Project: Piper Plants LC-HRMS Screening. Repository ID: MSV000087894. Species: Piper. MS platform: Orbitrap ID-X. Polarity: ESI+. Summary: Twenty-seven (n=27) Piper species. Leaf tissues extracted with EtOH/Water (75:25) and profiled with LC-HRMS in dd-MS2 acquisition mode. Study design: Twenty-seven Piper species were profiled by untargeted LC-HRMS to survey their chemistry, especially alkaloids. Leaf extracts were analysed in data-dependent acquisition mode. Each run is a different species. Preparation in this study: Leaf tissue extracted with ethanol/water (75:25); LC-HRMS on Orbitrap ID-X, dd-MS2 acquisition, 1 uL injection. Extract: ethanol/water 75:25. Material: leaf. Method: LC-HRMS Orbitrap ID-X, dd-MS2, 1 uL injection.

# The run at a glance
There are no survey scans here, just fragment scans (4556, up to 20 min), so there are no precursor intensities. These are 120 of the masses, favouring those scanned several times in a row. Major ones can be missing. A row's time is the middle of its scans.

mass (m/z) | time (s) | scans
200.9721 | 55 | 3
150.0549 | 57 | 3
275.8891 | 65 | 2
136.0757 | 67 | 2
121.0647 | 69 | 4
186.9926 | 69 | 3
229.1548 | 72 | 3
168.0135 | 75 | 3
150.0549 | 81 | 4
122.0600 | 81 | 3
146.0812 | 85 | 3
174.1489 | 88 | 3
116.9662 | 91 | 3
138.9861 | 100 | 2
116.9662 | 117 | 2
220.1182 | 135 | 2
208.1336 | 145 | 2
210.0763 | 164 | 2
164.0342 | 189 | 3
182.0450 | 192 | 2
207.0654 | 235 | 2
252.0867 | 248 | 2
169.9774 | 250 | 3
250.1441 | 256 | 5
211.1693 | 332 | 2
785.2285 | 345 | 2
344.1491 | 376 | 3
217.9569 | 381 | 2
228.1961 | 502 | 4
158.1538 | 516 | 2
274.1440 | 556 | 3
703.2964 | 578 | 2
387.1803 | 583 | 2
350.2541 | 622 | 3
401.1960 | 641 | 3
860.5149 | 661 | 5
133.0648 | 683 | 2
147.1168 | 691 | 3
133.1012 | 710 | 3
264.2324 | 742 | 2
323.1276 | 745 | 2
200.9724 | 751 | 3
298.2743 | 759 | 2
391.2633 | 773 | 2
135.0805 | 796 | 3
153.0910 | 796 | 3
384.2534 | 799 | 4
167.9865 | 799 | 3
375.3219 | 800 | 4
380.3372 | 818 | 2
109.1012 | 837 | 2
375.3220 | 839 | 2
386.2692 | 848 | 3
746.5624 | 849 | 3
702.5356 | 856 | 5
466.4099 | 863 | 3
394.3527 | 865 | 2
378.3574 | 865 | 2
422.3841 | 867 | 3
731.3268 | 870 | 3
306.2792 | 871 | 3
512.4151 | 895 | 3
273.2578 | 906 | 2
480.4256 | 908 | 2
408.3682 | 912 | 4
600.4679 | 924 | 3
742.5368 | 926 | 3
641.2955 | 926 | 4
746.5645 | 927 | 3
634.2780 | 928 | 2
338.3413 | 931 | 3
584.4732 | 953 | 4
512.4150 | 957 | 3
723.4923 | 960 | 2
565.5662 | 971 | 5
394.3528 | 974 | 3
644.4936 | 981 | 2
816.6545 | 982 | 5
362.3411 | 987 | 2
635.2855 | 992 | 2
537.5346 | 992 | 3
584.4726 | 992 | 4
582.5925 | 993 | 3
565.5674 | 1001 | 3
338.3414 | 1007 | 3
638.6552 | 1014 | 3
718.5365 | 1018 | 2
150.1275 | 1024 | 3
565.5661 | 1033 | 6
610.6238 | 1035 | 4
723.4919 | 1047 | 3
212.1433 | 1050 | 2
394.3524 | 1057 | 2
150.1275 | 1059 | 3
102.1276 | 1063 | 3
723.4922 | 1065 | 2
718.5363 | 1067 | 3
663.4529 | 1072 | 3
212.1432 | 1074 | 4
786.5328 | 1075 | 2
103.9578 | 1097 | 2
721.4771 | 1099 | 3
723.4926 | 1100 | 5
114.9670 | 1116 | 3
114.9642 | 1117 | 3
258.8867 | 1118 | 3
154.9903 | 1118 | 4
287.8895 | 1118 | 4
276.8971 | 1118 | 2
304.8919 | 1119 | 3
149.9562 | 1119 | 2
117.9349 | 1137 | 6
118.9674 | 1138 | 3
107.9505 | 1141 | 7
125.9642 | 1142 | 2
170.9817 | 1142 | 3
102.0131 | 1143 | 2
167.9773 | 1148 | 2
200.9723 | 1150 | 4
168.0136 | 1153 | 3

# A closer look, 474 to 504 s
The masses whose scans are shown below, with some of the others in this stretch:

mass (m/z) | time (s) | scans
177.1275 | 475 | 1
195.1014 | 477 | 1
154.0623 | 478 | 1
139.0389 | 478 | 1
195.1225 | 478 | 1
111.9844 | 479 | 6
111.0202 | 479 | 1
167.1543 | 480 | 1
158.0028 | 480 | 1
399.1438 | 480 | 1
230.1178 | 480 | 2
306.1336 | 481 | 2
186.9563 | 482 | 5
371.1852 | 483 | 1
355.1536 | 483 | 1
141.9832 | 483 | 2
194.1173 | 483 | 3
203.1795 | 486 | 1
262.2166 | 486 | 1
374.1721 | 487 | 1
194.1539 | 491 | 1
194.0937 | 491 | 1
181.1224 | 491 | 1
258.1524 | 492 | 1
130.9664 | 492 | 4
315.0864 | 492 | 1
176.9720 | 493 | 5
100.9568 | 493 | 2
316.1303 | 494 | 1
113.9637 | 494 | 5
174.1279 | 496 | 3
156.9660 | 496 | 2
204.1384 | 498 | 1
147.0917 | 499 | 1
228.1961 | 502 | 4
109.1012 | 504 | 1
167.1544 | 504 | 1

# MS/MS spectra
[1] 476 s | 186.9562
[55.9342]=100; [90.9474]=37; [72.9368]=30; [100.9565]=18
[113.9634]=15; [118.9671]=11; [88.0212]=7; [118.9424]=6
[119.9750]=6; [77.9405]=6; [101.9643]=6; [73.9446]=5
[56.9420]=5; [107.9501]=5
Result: Likely inorganic or metal-containing ion.

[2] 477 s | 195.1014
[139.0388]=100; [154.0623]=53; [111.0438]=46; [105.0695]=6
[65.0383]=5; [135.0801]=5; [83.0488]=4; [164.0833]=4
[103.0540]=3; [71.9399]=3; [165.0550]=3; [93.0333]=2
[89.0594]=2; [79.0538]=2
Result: The ion is C11H15O3+. Likely class: Phenols.
Fragment ions: 154.0623 C8H10O3+•; 139.0388 C7H7O3+ (loss of C4H8); 135.0801 C9H11O+ (loss of C2H4O2); 111.0438 C6H7O2+ (loss of C5H8O); 105.0695 C8H9+ (loss of C3H6O3); 83.0488 C5H7O+; 65.0383 C5H5+

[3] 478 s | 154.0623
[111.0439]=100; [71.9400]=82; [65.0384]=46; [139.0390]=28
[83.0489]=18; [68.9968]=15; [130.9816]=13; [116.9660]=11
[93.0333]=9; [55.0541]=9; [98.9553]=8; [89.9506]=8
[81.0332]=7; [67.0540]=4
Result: By mass alone: 139.0390 C7H7O3+, 111.0439 C6H7O2+, 93.0333 C6H5O+, 83.0489 C5H7O+, 81.0332 C5H5O+, 65.0384 C5H5+, 55.0541 C4H7+.

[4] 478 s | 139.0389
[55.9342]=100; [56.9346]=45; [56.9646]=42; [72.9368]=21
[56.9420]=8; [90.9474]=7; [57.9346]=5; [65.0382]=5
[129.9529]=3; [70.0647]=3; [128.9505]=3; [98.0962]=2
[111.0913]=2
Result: Tentative composition C7H7O3+. Possibly formed in the source. Some main peaks are unassigned, so the spectrum may be mixed.

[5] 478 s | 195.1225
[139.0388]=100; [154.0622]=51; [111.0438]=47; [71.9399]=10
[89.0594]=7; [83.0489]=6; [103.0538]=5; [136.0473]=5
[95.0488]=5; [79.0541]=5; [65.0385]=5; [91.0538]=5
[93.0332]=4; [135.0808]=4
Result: Tentative composition C8H19O5+. Some main peaks are unassigned, so the spectrum may be mixed.

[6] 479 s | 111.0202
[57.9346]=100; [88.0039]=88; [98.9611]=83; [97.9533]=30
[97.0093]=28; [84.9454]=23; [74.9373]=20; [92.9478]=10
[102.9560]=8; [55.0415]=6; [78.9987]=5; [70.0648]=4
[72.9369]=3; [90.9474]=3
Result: Likely inorganic or metal-containing ion.

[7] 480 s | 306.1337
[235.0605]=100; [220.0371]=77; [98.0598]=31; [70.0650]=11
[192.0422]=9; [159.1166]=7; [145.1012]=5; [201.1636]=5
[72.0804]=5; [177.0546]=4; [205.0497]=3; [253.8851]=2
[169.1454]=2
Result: Tentatively COc1c(C=CC(=O)N2CCCC2)cc2c(c1OC)OCO2 or a related isomer (C16H19NO5, [M+H]+).
Fragment ions: 235.0605 C12H11O5+ (loss of C4H9N); 220.0371 C11H8O5+•; 159.1166 C12H15+; 145.1012 C11H13+; 98.0598 C5H8NO+; 72.0804 C4H10N+; 70.0650 C4H8N+
Ranked candidates for C16H19NO5 [M+H]+: COc1c(C=CC(=O)N2CCCC2)cc2c(c1OC)OCO2 (0.29); COc1cc(C=CC(=O)N2CCCC2)c(OC)c2c1OCO2 (0.29); other (0.42)

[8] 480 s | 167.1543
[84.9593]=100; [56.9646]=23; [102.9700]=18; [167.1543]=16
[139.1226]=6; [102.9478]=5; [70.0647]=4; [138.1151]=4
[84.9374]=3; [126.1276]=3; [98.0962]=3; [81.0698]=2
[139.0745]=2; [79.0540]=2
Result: Tentative composition C10H19N2+. The call may need more than this one scan. Some main peaks are unassigned, so the spectrum may be mixed.

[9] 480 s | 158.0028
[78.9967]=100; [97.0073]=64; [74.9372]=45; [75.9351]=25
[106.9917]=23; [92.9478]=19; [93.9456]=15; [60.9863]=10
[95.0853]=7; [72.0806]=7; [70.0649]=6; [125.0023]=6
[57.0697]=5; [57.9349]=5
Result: Unknown.

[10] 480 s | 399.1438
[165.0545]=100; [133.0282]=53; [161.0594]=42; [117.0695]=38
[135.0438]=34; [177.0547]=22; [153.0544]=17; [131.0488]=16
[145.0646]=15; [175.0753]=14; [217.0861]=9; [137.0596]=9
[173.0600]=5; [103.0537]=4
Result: The ion is C22H23O7+.
Fragment ions: 217.0861 C13H13O3+; 177.0547 C10H9O3+; 175.0753 C11H11O2+; 173.0600 C11H9O2+; 165.0545 C9H9O3+; 161.0594 C10H9O2+; 153.0544 C8H9O3+; 145.0646 C10H9O+; 137.0596 C8H9O2+; 135.0438 C8H7O2+; 133.0282 C8H5O2+; 131.0488 C9H7O+; 117.0695 C9H9+; 103.0537 C8H7+

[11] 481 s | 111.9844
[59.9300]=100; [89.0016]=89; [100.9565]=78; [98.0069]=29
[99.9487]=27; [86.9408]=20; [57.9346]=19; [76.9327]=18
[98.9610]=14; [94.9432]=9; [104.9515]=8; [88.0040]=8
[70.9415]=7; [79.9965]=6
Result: Likely inorganic or metal-containing ion.

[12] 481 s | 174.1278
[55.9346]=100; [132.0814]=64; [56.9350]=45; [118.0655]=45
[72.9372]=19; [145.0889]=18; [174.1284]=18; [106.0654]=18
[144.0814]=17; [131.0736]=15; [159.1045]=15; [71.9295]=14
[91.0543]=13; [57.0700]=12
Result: The ion is C12H16N+. This ion alone may not settle the call.
Fragment ions: 174.1284 C12H16N+ (precursor); 159.1045 C11H13N+•; 145.0889 C10H11N+•; 144.0814 C10H10N+ (loss of C2H6); 132.0814 C9H10N+ (loss of C3H6); 131.0736 C9H9N+•; 118.0655 C8H8N+ (loss of C4H8); 106.0654 C7H8N+ (loss of C5H8); 91.0543 C7H7+ (loss of C5H9N); 57.0700 C4H9+

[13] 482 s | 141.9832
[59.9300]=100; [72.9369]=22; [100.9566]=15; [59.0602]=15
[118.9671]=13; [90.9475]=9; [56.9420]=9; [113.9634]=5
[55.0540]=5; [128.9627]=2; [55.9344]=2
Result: Likely inorganic or metal-containing ion.

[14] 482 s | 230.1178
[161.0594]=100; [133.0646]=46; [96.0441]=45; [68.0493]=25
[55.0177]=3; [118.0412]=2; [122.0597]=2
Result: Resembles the [M+H]+ spectrum of Piperlotine A (COc1ccc(C=CC(=O)N2CCCC2)cc1, m/z 232.1332); the precursor differs by -H2. Likely C14H15NO2, observed as [M+H]+. Likely change: two fewer hydrogens (one more ring or double bond). The scaffold is a hypothesis.
Fragment ions: 161.0594 C10H9O2+ (loss of C4H7N); 133.0646 C9H9O+ (loss of C5H7NO); 122.0597 C7H8NO+; 96.0441 C5H6NO+; 68.0493 C4H6N+; 55.0177 C3H3O+

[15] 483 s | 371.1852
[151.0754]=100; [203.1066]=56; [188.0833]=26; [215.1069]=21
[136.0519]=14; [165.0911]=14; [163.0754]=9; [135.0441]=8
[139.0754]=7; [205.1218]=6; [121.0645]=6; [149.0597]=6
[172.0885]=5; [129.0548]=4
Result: The ion is C22H27O5+.
Fragment ions: 215.1069 C14H15O2+; 205.1218 C13H17O2+; 203.1066 C13H15O2+; 188.0833 C12H12O2+•; 165.0911 C10H13O2+; 163.0754 C10H11O2+; 151.0754 C9H11O2+; 149.0597 C9H9O2+; 139.0754 C8H11O2+; 136.0519 C8H8O2+•; 135.0441 C8H7O2+; 129.0548 C6H9O3+; 121.0645 C8H9O+

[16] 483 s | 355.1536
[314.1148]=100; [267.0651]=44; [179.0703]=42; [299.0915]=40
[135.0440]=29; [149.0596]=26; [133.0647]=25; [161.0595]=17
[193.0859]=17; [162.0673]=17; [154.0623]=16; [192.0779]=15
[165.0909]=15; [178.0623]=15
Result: Likely formula C21H22O5 ([M+H]+, ion C21H23O5+).
Fragment ions: 314.1148 C18H18O5+•; 299.0915 C17H15O5+ (loss of C4H8); 267.0651 C16H11O4+ (loss of C5H12O); 193.0859 C11H13O3+; 192.0779 C11H12O3+•; 179.0703 C10H11O3+; 178.0623 C10H10O3+•; 165.0909 C10H13O2+; 162.0673 C10H10O2+•; 161.0595 C10H9O2+; 154.0623 C8H10O3+•; 149.0596 C9H9O2+; 135.0440 C8H7O2+; 133.0647 C9H9O+

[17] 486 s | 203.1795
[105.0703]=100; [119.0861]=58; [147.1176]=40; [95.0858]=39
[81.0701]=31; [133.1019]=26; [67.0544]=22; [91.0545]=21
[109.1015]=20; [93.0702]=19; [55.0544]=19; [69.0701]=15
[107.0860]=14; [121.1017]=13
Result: The ion is C15H23+.
Fragment ions: 133.1019 C10H13+ (loss of C5H10); 121.1017 C9H13+ (loss of C6H10); 119.0861 C9H11+ (loss of C6H12); 109.1015 C8H13+ (loss of C7H10); 107.0860 C8H11+ (loss of C7H12); 105.0703 C8H9+ (loss of C7H14); 95.0858 C7H11+; 93.0702 C7H9+; 91.0545 C7H7+; 81.0701 C6H9+; 69.0701 C5H9+; 67.0544 C5H7+; 55.0544 C4H7+

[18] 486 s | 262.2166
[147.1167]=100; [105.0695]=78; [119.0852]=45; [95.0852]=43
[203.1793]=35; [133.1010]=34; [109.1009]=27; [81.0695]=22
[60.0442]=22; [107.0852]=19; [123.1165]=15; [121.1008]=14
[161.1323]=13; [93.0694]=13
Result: The ion is C17H28NO+.
Fragment ions: 203.1793 C15H23+ (loss of C2H5NO); 161.1323 C12H17+; 147.1167 C11H15+; 133.1010 C10H13+; 123.1165 C9H15+; 121.1008 C9H13+; 119.0852 C9H11+; 109.1009 C8H13+; 107.0852 C8H11+; 105.0695 C8H9+; 95.0852 C7H11+; 93.0694 C7H9+; 81.0695 C6H9+; 60.0442 C2H6NO+

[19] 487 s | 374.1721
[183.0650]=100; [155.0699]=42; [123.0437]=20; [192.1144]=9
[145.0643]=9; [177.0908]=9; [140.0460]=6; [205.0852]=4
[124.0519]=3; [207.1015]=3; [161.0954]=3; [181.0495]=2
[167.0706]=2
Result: Tentative formulas, best first: C19H24N3O5+ 0.14. By mass alone: 155.0699 C8H11O3+, 123.0437 C7H7O2+.

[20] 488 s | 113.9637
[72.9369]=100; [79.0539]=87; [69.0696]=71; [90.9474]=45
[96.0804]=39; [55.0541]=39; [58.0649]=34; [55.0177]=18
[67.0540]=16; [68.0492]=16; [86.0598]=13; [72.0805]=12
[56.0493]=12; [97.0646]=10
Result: Reads as iron adduct ion (FeC2H4NO+). This scan alone may not settle the call.

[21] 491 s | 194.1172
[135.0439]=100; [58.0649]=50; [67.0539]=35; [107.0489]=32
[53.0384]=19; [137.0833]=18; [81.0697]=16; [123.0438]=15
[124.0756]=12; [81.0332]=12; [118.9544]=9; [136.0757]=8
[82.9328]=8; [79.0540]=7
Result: The ion is C11H16NO2+.
Fragment ions: 137.0833 C8H11NO+•; 136.0757 C8H10NO+ (loss of C3H6O); 135.0439 C8H7O2+ (loss of C3H9N); 124.0756 C7H10NO+ (loss of C4H6O); 123.0438 C7H7O2+ (loss of C4H9N); 107.0489 C7H7O+ (loss of C4H9NO); 81.0697 C6H9+; 81.0332 C5H5O+; 79.0540 C6H7+; 67.0539 C5H7+; 58.0649 C3H8N+; 53.0384 C4H5+

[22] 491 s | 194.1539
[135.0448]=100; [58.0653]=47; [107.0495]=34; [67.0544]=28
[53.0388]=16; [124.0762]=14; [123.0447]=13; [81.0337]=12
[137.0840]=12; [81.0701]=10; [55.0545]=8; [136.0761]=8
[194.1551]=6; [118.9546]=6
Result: Tentative composition C12H20NO+.
Fragment ions: 194.1551 C12H20NO+ (precursor); 137.0840 C8H11NO+•; 136.0761 C8H10NO+ (loss of C4H10); 124.0762 C7H10NO+ (loss of C5H10); 107.0495 C7H7O+ (loss of C5H13N); 81.0701 C6H9+; 81.0337 C5H5O+; 67.0544 C5H7+; 58.0653 C3H8N+; 55.0545 C4H7+; 53.0388 C4H5+

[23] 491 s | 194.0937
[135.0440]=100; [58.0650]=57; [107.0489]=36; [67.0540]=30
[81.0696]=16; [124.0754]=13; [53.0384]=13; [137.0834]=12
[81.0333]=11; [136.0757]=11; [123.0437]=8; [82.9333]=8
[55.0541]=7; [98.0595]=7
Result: By mass alone: 136.0757 C8H10NO+, 124.0754 C7H10NO+, 123.0437 C7H7O2+, 107.0489 C7H7O+, 98.0595 C5H8NO+, 81.0696 C6H9+, 81.0333 C5H5O+, 67.0540 C5H7+, 58.0650 C3H8N+, 55.0541 C4H7+, 53.0384 C4H5+.

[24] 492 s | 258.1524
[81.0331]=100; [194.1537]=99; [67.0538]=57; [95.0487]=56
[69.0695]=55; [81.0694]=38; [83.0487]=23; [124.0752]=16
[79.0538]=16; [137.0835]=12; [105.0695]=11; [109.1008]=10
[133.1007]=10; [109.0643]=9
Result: Tentative composition C13H24NO2S+.
Fragment ions: 194.1537 C12H20NO+ (loss of CH4OS); 137.0835 C8H11NO+•; 133.1007 C10H13+; 124.0752 C7H10NO+; 109.1008 C8H13+; 109.0643 C7H9O+; 105.0695 C8H9+; 95.0487 C6H7O+; 83.0487 C5H7O+; 81.0694 C6H9+; 81.0331 C5H5O+; 79.0538 C6H7+; 69.0695 C5H9+; 67.0538 C5H7+

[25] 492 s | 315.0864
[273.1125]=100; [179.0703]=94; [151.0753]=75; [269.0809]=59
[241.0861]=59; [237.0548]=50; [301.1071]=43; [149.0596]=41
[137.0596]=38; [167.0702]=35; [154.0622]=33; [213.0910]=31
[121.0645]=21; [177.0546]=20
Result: Likely formula C17H14O6 ([M+H]+, ion C17H15O6+).
Fragment ions: 269.0809 C16H13O4+ (loss of CH2O2); 241.0861 C15H13O3+ (loss of C2H2O3); 237.0548 C15H9O3+ (loss of C2H6O3); 213.0910 C14H13O2+; 179.0703 C10H11O3+; 177.0546 C10H9O3+; 167.0702 C9H11O3+; 154.0622 C8H10O3+•; 151.0753 C9H11O2+; 149.0596 C9H9O2+; 137.0596 C8H9O2+; 121.0645 C8H9O+
Ranked candidates for C17H14O6 [M+H]+: Pisatin, COc1ccc2c(c1)OCC1(O)c3cc4c(cc3OC21)OCO4 (0.20); COc1ccc(-c2oc3c(=O)cc(C)oc3c2CC(=O)O)cc1 (0.05); other (0.75)

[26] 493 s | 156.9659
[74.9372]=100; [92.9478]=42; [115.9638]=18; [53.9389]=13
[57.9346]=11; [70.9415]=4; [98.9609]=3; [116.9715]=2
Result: Likely inorganic or metal-containing ion.

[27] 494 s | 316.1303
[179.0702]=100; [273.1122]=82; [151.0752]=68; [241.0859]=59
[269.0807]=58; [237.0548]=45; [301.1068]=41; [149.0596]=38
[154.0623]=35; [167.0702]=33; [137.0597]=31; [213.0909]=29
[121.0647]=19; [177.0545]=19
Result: Reads as calcium adduct ion (CaC12H24N2O5+).

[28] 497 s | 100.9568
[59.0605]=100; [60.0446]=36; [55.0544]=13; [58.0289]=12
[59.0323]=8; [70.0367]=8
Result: No annotation.

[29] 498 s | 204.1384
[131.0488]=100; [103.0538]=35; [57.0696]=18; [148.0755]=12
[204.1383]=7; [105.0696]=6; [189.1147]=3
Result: Likely formula C13H17NO ([M+H]+, ion C13H18NO+). Likely class: Cinnamic acids and derivatives.
Fragment ions: 204.1383 C13H18NO+ (precursor); 148.0755 C9H10NO+ (loss of C4H8); 131.0488 C9H7O+ (loss of C4H11N); 105.0696 C8H9+ (loss of C5H9NO); 103.0538 C8H7+; 57.0696 C4H9+
Ranked candidates for C13H17NO [M+H]+: CC(C)CNC(=O)C=Cc1ccccc1 (0.35); N-butyl-3-phenylprop-2-enamide, CCCCNC(=O)C=Cc1ccccc1 (0.08); other (0.57)

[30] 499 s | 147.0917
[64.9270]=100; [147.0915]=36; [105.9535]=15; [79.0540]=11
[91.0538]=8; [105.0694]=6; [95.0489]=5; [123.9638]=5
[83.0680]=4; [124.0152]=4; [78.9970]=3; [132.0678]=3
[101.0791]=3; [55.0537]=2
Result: Tentative composition C9H11N2+. The call may need more than this one scan. Some main peaks are unassigned, so the spectrum may be mixed.

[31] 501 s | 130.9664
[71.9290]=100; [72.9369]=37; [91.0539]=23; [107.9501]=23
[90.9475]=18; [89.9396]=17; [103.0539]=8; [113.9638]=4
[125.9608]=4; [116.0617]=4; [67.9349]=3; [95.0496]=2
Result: Likely inorganic or metal-containing ion.

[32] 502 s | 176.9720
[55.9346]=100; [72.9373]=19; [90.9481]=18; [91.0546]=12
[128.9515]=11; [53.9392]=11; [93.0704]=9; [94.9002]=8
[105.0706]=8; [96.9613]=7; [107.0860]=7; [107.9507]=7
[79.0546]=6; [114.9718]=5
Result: Likely inorganic or metal-containing ion.

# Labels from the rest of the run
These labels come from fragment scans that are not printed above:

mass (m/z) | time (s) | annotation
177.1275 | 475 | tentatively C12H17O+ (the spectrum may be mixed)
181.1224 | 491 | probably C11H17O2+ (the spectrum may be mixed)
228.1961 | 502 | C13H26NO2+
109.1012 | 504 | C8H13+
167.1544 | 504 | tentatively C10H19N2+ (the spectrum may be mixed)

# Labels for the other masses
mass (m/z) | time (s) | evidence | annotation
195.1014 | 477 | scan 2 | C11H15O3+
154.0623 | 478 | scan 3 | unknown
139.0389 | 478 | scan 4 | tentatively C7H7O3+ (the spectrum may be mixed)
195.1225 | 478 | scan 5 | tentatively C8H19O5+ (the spectrum may be mixed)
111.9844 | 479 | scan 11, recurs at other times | probably an inorganic or metal-containing ion (perhaps background, or a peak's tail)
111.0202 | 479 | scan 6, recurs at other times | probably an inorganic or metal-containing ion (perhaps background, or a peak's tail)
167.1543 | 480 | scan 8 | tentatively C10H19N2+ (the spectrum may be mixed)
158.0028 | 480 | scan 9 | unknown
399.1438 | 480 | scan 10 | C22H23O7+
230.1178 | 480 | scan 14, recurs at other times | probably C14H15NO2 [M+H]+ (perhaps background, or a peak's tail)
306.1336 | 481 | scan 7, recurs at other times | tentatively COc1c(C=CC(=O)N2CCCC2)cc2c(c1OC)OCO2 or an isomer, C16H19NO5 [M+H]+ (perhaps background, or a peak's tail)
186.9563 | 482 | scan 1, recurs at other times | probably an inorganic or metal-containing ion (perhaps background, or a peak's tail)
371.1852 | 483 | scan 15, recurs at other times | C22H27O5+ (perhaps background, or a peak's tail)
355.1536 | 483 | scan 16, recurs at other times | probably C21H22O5 [M+H]+ (perhaps background, or a peak's tail)
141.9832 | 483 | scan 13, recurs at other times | probably an inorganic or metal-containing ion (perhaps background, or a peak's tail)
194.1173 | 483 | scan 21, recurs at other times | C11H16NO2+ (perhaps background, or a peak's tail)
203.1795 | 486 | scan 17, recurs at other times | C15H23+ (perhaps background, or a peak's tail)
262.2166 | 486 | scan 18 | C17H28NO+
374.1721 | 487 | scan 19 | unknown
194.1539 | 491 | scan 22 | tentatively C12H20NO+
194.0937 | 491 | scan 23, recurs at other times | unknown (perhaps background, or a peak's tail)
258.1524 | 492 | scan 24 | tentatively C13H24NO2S+
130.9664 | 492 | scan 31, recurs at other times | probably an inorganic or metal-containing ion (perhaps background, or a peak's tail)
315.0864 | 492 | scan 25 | probably C17H14O6 [M+H]+
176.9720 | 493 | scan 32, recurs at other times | probably an inorganic or metal-containing ion (perhaps background, or a peak's tail)
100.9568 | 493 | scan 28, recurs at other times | unknown (perhaps background, or a peak's tail)
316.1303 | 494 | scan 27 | probably a calcium adduct ion
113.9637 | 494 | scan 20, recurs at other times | probably an iron adduct ion (perhaps background, or a peak's tail)
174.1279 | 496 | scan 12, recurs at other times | probably C12H16N+ (perhaps background, or a peak's tail)
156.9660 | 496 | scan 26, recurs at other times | probably an inorganic or metal-containing ion (perhaps background, or a peak's tail)
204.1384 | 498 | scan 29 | probably C13H17NO [M+H]+
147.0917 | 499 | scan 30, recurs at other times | tentatively C9H11N2+ (the spectrum may be mixed) (perhaps background, or a peak's tail)